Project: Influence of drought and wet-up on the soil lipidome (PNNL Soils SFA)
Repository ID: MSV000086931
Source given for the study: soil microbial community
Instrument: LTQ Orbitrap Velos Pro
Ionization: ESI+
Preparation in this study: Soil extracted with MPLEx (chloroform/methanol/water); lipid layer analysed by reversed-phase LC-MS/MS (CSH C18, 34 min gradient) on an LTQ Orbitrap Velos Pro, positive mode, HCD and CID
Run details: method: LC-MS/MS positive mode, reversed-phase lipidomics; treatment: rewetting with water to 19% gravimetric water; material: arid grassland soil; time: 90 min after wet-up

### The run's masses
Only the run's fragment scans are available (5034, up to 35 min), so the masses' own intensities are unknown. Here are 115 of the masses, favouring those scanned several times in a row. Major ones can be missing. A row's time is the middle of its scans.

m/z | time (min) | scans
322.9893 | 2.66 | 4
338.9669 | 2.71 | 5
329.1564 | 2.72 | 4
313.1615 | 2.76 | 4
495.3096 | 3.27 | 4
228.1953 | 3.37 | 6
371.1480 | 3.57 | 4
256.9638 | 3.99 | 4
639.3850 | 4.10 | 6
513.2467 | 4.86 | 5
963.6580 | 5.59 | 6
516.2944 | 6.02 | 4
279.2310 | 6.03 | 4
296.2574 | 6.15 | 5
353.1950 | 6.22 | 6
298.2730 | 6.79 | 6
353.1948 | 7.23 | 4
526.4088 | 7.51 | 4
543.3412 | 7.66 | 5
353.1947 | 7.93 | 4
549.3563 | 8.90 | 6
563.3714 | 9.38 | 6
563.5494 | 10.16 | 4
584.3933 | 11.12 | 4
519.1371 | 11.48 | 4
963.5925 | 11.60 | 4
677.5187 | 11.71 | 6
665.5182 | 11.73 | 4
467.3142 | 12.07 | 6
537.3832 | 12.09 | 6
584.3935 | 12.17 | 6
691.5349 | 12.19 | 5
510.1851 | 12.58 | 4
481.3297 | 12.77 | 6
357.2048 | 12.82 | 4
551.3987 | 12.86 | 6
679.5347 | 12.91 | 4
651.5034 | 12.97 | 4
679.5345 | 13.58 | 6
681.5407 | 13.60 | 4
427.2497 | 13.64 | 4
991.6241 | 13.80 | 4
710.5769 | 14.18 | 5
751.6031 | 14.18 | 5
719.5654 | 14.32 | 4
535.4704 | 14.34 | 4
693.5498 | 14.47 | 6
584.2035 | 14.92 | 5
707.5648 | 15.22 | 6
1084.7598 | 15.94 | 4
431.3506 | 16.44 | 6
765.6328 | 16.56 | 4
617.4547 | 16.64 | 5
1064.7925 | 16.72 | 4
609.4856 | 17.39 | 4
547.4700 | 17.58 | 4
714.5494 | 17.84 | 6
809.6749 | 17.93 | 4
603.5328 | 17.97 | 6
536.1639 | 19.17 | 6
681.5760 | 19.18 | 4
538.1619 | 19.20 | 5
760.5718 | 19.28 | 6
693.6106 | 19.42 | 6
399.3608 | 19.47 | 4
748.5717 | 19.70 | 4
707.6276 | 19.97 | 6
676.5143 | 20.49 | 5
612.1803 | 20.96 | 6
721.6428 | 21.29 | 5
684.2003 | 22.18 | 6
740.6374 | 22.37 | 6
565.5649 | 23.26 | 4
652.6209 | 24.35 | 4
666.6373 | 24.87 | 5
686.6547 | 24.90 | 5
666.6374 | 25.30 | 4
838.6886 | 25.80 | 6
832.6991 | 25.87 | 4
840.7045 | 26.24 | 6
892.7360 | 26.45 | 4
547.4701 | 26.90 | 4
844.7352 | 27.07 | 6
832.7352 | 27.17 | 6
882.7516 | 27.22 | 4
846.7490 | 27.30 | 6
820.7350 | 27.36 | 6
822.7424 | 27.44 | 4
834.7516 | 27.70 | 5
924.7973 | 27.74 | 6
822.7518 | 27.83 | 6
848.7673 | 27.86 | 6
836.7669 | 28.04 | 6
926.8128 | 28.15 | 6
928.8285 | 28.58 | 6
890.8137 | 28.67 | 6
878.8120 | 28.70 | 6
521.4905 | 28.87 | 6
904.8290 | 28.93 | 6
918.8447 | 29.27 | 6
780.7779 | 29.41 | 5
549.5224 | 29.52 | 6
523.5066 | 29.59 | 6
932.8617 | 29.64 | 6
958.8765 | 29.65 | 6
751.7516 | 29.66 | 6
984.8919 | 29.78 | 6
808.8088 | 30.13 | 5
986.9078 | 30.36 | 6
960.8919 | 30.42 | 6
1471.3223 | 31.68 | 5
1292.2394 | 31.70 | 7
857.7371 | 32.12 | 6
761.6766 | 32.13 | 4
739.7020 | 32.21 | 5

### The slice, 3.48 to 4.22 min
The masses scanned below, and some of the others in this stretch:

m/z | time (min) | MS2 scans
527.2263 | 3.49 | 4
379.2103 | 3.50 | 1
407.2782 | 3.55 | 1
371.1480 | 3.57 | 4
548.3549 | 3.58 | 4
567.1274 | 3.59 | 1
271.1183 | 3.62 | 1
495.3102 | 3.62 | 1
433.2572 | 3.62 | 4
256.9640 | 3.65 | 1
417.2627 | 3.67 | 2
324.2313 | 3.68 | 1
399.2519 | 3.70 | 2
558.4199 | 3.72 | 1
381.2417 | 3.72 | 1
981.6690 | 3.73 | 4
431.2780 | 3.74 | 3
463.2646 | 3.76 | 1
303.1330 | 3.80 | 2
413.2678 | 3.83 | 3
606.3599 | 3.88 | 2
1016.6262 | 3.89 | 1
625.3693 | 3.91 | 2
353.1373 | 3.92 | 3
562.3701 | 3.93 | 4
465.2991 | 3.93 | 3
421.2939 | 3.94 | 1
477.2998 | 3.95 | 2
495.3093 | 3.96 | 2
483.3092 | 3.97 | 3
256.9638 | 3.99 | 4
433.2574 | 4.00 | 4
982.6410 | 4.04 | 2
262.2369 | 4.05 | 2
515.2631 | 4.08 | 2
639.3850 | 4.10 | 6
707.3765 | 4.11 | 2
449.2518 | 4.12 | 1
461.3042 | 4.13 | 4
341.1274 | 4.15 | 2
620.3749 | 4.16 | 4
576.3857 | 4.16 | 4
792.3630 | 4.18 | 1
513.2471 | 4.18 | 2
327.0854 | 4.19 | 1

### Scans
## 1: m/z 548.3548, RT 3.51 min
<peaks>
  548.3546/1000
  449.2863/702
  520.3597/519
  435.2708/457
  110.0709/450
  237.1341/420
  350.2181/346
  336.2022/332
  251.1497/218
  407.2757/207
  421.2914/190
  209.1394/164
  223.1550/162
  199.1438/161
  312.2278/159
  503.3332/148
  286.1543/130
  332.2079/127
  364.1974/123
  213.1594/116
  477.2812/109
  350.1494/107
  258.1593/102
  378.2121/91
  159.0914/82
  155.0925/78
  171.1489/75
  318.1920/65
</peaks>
C27H46N7O5+; most likely C27H45N7O5 as [M+H]+. No structure assigned. Likely class: Carboxylic acids and derivatives.
Assigned peaks:
  110.0709: C5H8N3+
  155.0925: C6H11N4O+
  159.0914: C10H11N2+
  171.1489: C9H19N2O+
  199.1438: C10H19N2O2+
  209.1394: C10H17N4O+
  213.1594: C11H21N2O2+
  223.1550: C11H19N4O+
  237.1341: C11H17N4O2+
  251.1497: C12H19N4O2+
  258.1593: C15H20N3O+
  286.1543: C16H20N3O2+
  312.2278: C16H30N3O3+
  318.1920: C16H24N5O2+
  332.2079: C17H26N5O2+
  336.2022: C16H26N5O3+
  350.2181: C17H28N5O3+ (loss of C10H18N2O2)
  364.1974: C17H26N5O4+ (loss of C10H20N2O)
  378.2121: C18H28N5O4+ (loss of C9H18N2O)
  407.2757: C20H35N6O3+ (loss of C7H11NO2)
  421.2914: C21H37N6O3+ (loss of C6H9NO2)
  435.2708: C21H35N6O4+ (loss of C6H11NO)
  449.2863: C22H37N6O4+ (loss of C5H9NO)
  477.2812: C23H37N6O5+ (loss of C4H9N)
  503.3332: C26H43N6O4+ (loss of CH3NO)
  520.3597: C26H46N7O4+ (loss of CO)
  548.3546: C27H46N7O5+ (precursor)

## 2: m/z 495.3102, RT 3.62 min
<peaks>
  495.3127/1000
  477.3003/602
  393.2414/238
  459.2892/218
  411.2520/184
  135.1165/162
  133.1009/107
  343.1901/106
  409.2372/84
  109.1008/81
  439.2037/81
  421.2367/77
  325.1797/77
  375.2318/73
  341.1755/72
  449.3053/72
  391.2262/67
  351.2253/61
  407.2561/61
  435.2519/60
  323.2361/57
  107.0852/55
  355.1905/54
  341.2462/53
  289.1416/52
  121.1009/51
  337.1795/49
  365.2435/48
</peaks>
Losses from the precursor: H2O to 477.3003, 2 H2O to 459.2892, CH2O2 to 449.3053. Ranked ion formulas (unconfirmed): C31H43O5+, score 0.87. Under C31H43O5+: fragments: 477.3003 C31H41O4+, 459.2892 C31H39O3+, 449.3053 C30H41O3+, 435.2519 C28H35O4+, 421.2367 C27H33O4+, 411.2520 C26H35O4+, 409.2372 C26H33O4+, 407.2561 C27H35O3+, 393.2414 C26H33O3+, 391.2262 C26H31O3+, 375.2318 C26H31O2+, 355.1905 C22H27O4+, 343.1901 C21H27O4+, 341.2462 C23H33O2+, 337.1795 C22H25O3+, 325.1797 C21H25O3+, 323.2361 C23H31O+, 289.1416 C17H21O4+, 135.1165 C10H15+, 133.1009 C10H13+, 121.1009 C9H13+, 109.1008 C8H13+, 107.0852 C8H11+.

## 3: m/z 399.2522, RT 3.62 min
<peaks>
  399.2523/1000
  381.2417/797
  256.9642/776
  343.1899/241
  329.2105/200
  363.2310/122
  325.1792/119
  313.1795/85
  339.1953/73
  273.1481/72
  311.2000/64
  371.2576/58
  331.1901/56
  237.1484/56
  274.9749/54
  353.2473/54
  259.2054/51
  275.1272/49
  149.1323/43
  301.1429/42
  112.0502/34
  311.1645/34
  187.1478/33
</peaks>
C25H35O4+; most likely C25H34O4 as [M+H]+. No structure assigned.
Assigned peaks:
  149.1323: C11H17+
  187.1478: C14H19+
  237.1484: C14H21O3+ (loss of C11H14O)
  259.2054: C18H27O+ (loss of C7H8O3)
  273.1481: C17H21O3+ (loss of C8H14O)
  275.1272: C16H19O4+ (loss of C9H16)
  301.1429: C18H21O4+ (loss of C7H14)
  311.1645: C20H23O3+ (loss of C5H12O)
  311.2000: C21H27O2+ (loss of C4H8O2)
  313.1795: C20H25O3+ (loss of C5H10O)
  325.1792: C21H25O3+ (loss of C4H10O)
  329.2105: C21H29O3+ (loss of C4H6O)
  331.1901: C20H27O4+ (loss of C5H8)
  339.1953: C22H27O3+ (loss of C3H8O)
  343.1899: C21H27O4+ (loss of C4H8)
  353.2473: C24H33O2+ (loss of CH2O2)
  363.2310: C25H31O2+ (loss of 2 H2O)
  371.2576: C24H35O3+ (loss of CO)
  381.2417: C25H33O3+ (loss of H2O)
  399.2523: C25H35O4+ (precursor)
Structure candidates for C25H34O4 [M+H]+, most likely first:
  C=C(C)C1CC23C(=O)C(C(=O)C(C)C)=C(O)C(CC=C(C)C)(CC2C1(C)C)C3=O: 14%
  CC(C)=CCC1(CC=C(C)C)C(=O)C(C(=O)C(C)C)=C(O)C2=C1OC(C)(C)C=C2: 5%
  something else: 81%

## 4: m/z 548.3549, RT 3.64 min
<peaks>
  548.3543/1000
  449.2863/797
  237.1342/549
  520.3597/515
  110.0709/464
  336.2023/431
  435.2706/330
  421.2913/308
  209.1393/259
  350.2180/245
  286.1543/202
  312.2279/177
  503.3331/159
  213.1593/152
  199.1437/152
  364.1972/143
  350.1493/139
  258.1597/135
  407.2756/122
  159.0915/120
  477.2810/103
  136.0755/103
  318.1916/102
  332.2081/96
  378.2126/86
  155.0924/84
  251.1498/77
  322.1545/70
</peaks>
C27H46N7O5+; most likely C27H45N7O5 as [M+H]+. No structure assigned. Likely class: Carboxylic acids and derivatives.
Assigned peaks:
  110.0709: C5H8N3+
  136.0755: C8H10NO+
  155.0924: C6H11N4O+
  159.0915: C10H11N2+
  199.1437: C10H19N2O2+
  209.1393: C10H17N4O+
  213.1593: C11H21N2O2+
  237.1342: C11H17N4O2+
  251.1498: C12H19N4O2+
  258.1597: C15H20N3O+
  286.1543: C16H20N3O2+
  312.2279: C16H30N3O3+
  318.1916: C16H24N5O2+
  332.2081: C17H26N5O2+
  336.2023: C16H26N5O3+
  350.2180: C17H28N5O3+ (loss of C10H18N2O2)
  364.1972: C17H26N5O4+ (loss of C10H20N2O)
  378.2126: C18H28N5O4+ (loss of C9H18N2O)
  407.2756: C20H35N6O3+ (loss of C7H11NO2)
  421.2913: C21H37N6O3+ (loss of C6H9NO2)
  435.2706: C21H35N6O4+ (loss of C6H11NO)
  449.2863: C22H37N6O4+ (loss of C5H9NO)
  477.2810: C23H37N6O5+ (loss of C4H9N)
  503.3331: C26H43N6O4+ (loss of CH3NO)
  520.3597: C26H46N7O4+ (loss of CO)
  548.3543: C27H46N7O5+ (precursor)

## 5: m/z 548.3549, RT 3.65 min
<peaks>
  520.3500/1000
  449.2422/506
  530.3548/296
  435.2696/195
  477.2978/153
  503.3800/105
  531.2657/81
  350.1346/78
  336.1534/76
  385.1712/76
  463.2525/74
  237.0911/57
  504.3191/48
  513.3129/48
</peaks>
Tentative composition C27H46N7O5+. This scan alone may not settle the call.

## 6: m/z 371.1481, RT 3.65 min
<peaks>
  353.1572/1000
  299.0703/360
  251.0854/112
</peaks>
The ion is C21H23O6+. This scan alone may not settle the call. Some main peaks are unassigned, so the spectrum may be mixed.

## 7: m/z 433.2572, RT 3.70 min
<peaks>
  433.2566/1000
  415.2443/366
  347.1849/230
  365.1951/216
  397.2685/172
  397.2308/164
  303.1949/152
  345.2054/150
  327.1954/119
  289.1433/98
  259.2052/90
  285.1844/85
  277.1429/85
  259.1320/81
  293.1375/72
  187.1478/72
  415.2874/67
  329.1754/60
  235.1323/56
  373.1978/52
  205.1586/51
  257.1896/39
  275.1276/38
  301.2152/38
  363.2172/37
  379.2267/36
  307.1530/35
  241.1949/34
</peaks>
C25H37O6+; most likely C25H36O6 as [M+H]+. No structure assigned.
Assigned peaks:
  187.1478: C14H19+
  205.1586: C14H21O+
  235.1323: C14H19O3+ (loss of C11H18O3)
  241.1949: C18H25+ (loss of C7H12O6)
  257.1896: C18H25O+ (loss of C7H12O5)
  259.1320: C16H19O3+ (loss of C9H18O3)
  259.2052: C18H27O+ (loss of C7H10O5)
  275.1276: C16H19O4+ (loss of C9H18O2)
  277.1429: C16H21O4+ (loss of C9H16O2)
  285.1844: C19H25O2+ (loss of C6H12O4)
  289.1433: C17H21O4+ (loss of C8H16O2)
  293.1375: C16H21O5+ (loss of C9H16O)
  301.2152: C20H29O2+ (loss of C5H8O4)
  303.1949: C19H27O3+ (loss of C6H10O3)
  307.1530: C17H23O5+ (loss of C8H14O)
  327.1954: C21H27O3+ (loss of C4H10O3)
  345.2054: C21H29O4+ (loss of C4H8O2)
  347.1849: C20H27O5+ (loss of C5H10O)
  365.1951: C20H29O6+ (loss of C5H8)
  379.2267: C25H31O3+ (loss of 3 H2O)
  433.2566: C25H37O6+ (precursor)
Structure candidates for C25H36O6 [M+H]+, most likely first:
  Colupdox a, CC(C)=CCC12CC(C(C)(C)O)OC1=C(CC1OC1(C)C)C(O)=C(C(=O)C(C)C)C2=O: 10%
  something else: 90%

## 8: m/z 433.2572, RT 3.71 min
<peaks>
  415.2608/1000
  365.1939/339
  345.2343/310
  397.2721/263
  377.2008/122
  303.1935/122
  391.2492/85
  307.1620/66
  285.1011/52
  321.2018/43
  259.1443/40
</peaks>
Tentative composition C25H37O6+. This scan alone may not settle the call. Some main peaks are unassigned, so the spectrum may be mixed.

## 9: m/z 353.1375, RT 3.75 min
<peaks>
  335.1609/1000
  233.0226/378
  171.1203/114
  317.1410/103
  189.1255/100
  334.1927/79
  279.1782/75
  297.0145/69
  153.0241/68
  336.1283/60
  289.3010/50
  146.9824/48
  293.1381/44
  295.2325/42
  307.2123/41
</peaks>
The ion is C21H21O5+. This scan alone may not settle the call. Some main peaks are unassigned, so the spectrum may be mixed.

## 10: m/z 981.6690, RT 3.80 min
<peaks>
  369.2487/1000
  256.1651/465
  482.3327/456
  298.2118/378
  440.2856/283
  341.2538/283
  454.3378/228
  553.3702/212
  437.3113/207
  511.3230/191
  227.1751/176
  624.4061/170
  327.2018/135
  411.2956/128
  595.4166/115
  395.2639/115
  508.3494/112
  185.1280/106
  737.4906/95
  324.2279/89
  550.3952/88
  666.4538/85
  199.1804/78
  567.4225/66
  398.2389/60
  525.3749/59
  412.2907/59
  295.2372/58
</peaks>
Tentative composition C48H89N10O11+.
Assigned peaks:
  185.1280: C9H17N2O2+
  199.1804: C11H23N2O+
  227.1751: C12H23N2O2+
  256.1651: C12H22N3O3+
  295.2372: C17H31N2O2+
  298.2118: C15H28N3O3+
  324.2279: C17H30N3O3+
  341.2538: C17H33N4O3+

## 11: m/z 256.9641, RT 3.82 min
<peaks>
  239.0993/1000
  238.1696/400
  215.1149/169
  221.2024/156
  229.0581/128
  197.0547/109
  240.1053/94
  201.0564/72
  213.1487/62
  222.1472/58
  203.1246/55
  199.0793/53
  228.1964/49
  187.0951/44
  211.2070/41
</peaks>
Reads as inorganic or metal-containing ion. This scan alone may not settle the call.

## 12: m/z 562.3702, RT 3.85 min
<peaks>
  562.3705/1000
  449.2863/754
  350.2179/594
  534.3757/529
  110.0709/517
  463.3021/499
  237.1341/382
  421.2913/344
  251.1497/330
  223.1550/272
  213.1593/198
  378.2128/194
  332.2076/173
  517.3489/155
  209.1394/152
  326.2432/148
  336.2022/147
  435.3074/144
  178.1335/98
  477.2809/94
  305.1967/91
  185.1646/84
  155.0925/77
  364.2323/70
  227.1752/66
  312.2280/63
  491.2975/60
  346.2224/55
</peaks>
C28H48N7O5+; most likely C28H47N7O5 as [M+H]+. No structure assigned. Likely class: Carboxylic acids and derivatives.
Assigned peaks:
  110.0709: C5H8N3+
  155.0925: C6H11N4O+
  178.1335: C10H16N3+
  185.1646: C10H21N2O+
  209.1394: C10H17N4O+
  213.1593: C11H21N2O2+
  223.1550: C11H19N4O+
  227.1752: C12H23N2O2+
  237.1341: C11H17N4O2+
  251.1497: C12H19N4O2+
  305.1967: C16H25N4O2+
  312.2280: C16H30N3O3+
  326.2432: C17H32N3O3+
  332.2076: C17H26N5O2+
  336.2022: C16H26N5O3+
  346.2224: C18H28N5O2+
  350.2179: C17H28N5O3+
  364.2323: C18H30N5O3+ (loss of C10H18N2O2)
  378.2128: C18H28N5O4+ (loss of C10H20N2O)
  421.2913: C21H37N6O3+ (loss of C7H11NO2)
  449.2863: C22H37N6O4+ (loss of C6H11NO)
  463.3021: C23H39N6O4+ (loss of C5H9NO)
  477.2809: C23H37N6O5+ (loss of C5H11N)
  491.2975: C24H39N6O5+ (loss of C4H9N)
  517.3489: C27H45N6O4+ (loss of CH3NO)
  534.3757: C27H48N7O4+ (loss of CO)
  562.3705: C28H48N7O5+ (precursor)

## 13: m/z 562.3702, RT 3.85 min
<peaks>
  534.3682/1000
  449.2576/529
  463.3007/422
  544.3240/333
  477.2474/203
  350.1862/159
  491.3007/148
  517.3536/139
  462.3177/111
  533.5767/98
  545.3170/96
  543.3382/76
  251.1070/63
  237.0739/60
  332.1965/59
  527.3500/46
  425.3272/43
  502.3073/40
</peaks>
Tentative composition C28H48N7O5+. This scan alone may not settle the call.

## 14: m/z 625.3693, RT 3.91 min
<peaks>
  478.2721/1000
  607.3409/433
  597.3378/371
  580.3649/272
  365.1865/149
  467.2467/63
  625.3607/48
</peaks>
C33H49N6O6+; most likely C33H48N6O6 as [M+H]+. No structure assigned. Likely class: Carboxylic acids and derivatives. This scan alone may not settle the call.
Assigned peaks:
  365.1865: C22H25N2O3+
  597.3378: C31H45N6O6+ (loss of C2H4)

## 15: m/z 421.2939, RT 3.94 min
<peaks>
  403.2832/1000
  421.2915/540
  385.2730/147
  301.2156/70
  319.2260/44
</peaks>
The ion is C25H41O5+.
Assigned peaks:
  301.2156: C20H29O2+ (loss of C5H12O3)
  319.2260: C20H31O3+ (loss of C5H10O2)
  385.2730: C25H37O3+ (loss of 2 H2O)
  403.2832: C25H39O4+ (loss of H2O)
  421.2915: C25H41O5+ (precursor)

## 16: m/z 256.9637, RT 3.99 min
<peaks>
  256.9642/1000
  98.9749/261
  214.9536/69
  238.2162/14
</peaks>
Reads as inorganic or metal-containing ion.

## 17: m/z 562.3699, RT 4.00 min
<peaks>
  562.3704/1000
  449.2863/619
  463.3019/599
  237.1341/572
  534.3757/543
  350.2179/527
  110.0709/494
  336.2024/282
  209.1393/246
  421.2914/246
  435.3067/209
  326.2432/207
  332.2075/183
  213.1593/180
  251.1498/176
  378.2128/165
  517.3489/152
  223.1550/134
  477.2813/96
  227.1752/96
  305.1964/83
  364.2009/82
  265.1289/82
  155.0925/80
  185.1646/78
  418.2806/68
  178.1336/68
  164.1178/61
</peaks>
C28H48N7O5+; most likely C28H47N7O5 as [M+H]+. No structure assigned. Likely class: Carboxylic acids and derivatives.
Assigned peaks:
  110.0709: C5H8N3+
  155.0925: C6H11N4O+
  164.1178: C9H14N3+
  178.1336: C10H16N3+
  185.1646: C10H21N2O+
  209.1393: C10H17N4O+
  213.1593: C11H21N2O2+
  223.1550: C11H19N4O+
  227.1752: C12H23N2O2+
  237.1341: C11H17N4O2+
  251.1498: C12H19N4O2+
  265.1289: C12H17N4O3+
  305.1964: C16H25N4O2+
  326.2432: C17H32N3O3+
  332.2075: C17H26N5O2+
  336.2024: C16H26N5O3+
  350.2179: C17H28N5O3+
  378.2128: C18H28N5O4+ (loss of C10H20N2O)
  418.2806: C22H36N5O3+ (loss of C6H12N2O2)
  421.2914: C21H37N6O3+ (loss of C7H11NO2)
  435.3067: C22H39N6O3+ (loss of C6H9NO2)
  449.2863: C22H37N6O4+ (loss of C6H11NO)
  463.3019: C23H39N6O4+ (loss of C5H9NO)
  477.2813: C23H37N6O5+ (loss of C5H11N)
  517.3489: C27H45N6O4+ (loss of CH3NO)
  534.3757: C27H48N7O4+ (loss of CO)
  562.3704: C28H48N7O5+ (precursor)

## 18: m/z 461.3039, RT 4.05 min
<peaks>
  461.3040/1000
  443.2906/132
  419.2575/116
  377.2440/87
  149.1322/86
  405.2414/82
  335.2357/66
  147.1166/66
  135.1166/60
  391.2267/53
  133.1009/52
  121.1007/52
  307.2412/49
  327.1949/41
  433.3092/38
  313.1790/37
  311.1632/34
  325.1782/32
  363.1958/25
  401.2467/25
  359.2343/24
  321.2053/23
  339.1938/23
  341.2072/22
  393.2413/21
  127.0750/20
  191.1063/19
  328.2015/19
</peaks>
Losses from the precursor: CO to 433.3092, C3H6 to 419.2575, C4H8 to 405.2414, C5H8 to 393.2413. Fragments with one fitting formula: 149.1322 C11H17+, 147.1166 C11H15+, 135.1166 C10H15+, 133.1009 C10H13+, 127.0750 C7H11O2+, 121.1007 C9H13+.

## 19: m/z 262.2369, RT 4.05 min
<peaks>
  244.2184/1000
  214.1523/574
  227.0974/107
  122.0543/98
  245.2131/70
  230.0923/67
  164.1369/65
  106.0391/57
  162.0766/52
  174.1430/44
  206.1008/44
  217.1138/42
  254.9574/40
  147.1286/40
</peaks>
Tentative composition C14H32NO3+. Some main peaks are unassigned, so the spectrum may be mixed.

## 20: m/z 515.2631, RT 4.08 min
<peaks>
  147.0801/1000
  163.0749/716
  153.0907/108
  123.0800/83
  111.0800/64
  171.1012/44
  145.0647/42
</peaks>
Ranked ion formulas (unconfirmed): C29H39O8+, score 0.84. Under C29H39O8+: peaks explained: 171.1012 C9H15O3+, 163.0749 C10H11O2+, 153.0907 C9H13O2+, 147.0801 C10H11O+, 145.0647 C10H9O+, 123.0800 C8H11O+, 111.0800 C7H11O+.

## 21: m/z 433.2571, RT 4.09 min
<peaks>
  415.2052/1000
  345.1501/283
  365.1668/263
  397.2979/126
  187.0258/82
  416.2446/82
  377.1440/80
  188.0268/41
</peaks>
Tentative composition C25H37O6+. This scan alone may not settle the call. Some main peaks are unassigned, so the spectrum may be mixed.

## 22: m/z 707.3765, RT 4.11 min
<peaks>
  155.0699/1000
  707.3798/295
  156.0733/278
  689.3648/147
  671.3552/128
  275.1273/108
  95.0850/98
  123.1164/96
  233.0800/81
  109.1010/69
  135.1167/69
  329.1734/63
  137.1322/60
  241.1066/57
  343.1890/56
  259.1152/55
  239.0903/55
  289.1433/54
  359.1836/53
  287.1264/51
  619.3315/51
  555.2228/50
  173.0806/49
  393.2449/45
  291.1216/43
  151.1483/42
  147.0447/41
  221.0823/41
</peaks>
Formula C40H49F3N4O4 ([M+H]+), rings plus double bonds: 17. No structure assigned.
Assigned peaks:
  95.0850: C7H11+
  109.1010: C8H13+
  123.1164: C9H15+
  137.1322: C10H17+
  147.0447: C6H8FO3+
  151.1483: C11H19+
  155.0699: C8H11O3+
  173.0806: C8H13O4+
  233.0800: C13H13O4+
  287.1264: C17H19O4+
  329.1734: C20H25O4+
  619.3315: C37H45F2N2O4+ (loss of C3H5FN2)
  671.3552: C40H46F3N4O2+ (loss of 2 H2O)
  689.3648: C40H48F3N4O3+ (loss of H2O)
  707.3798: C40H50F3N4O4+ (precursor)

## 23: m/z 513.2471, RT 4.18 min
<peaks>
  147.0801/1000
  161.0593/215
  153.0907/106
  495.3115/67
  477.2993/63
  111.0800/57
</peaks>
Ranked ion formulas (unconfirmed): C29H37O8+, score 0.53. Under C29H37O8+: assigned ions: 161.0593 C10H9O2+, 153.0907 C9H13O2+, 147.0801 C10H11O+, 111.0800 C7H11O+.

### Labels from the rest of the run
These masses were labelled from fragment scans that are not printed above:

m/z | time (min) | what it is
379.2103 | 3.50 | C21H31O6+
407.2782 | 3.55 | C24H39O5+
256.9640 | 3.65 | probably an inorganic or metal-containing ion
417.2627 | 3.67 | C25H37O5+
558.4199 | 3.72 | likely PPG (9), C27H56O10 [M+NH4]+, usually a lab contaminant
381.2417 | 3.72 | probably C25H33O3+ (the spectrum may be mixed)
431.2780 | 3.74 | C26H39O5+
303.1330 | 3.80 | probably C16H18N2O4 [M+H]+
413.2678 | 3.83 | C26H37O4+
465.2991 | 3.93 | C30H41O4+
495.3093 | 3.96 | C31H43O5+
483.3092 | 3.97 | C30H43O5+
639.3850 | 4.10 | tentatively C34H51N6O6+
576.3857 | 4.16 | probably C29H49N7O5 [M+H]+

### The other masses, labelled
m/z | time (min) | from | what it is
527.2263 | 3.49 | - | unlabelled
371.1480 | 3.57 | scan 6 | probably C21H23O6+ (the spectrum may be mixed)
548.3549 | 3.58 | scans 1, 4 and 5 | probably C27H45N7O5 [M+H]+
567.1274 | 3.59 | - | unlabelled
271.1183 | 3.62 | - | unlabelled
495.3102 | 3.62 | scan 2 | unlabelled
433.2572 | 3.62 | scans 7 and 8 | probably C25H36O6 [M+H]+
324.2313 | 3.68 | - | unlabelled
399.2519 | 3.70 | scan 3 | probably C25H34O4 [M+H]+
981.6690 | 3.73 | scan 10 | tentatively C48H89N10O11+
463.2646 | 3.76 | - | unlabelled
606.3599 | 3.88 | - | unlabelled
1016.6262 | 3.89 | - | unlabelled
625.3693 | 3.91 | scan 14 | probably C33H48N6O6 [M+H]+
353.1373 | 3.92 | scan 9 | probably C21H21O5+ (the spectrum may be mixed)
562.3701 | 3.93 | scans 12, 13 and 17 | probably C28H47N7O5 [M+H]+
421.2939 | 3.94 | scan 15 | C25H41O5+
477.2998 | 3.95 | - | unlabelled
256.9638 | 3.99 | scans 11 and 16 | probably an inorganic or metal-containing ion
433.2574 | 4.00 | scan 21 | tentatively C25H37O6+ (the spectrum may be mixed)
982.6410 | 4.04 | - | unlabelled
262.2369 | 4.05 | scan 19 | tentatively C14H32NO3+ (the spectrum may be mixed)
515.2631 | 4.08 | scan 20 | unlabelled
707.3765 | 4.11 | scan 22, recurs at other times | probably C40H49F3N4O4 [M+H]+ (perhaps background, or a peak's tail)
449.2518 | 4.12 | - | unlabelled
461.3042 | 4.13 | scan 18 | unlabelled
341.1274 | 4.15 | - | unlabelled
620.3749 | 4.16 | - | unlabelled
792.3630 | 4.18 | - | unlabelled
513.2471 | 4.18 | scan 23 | unlabelled
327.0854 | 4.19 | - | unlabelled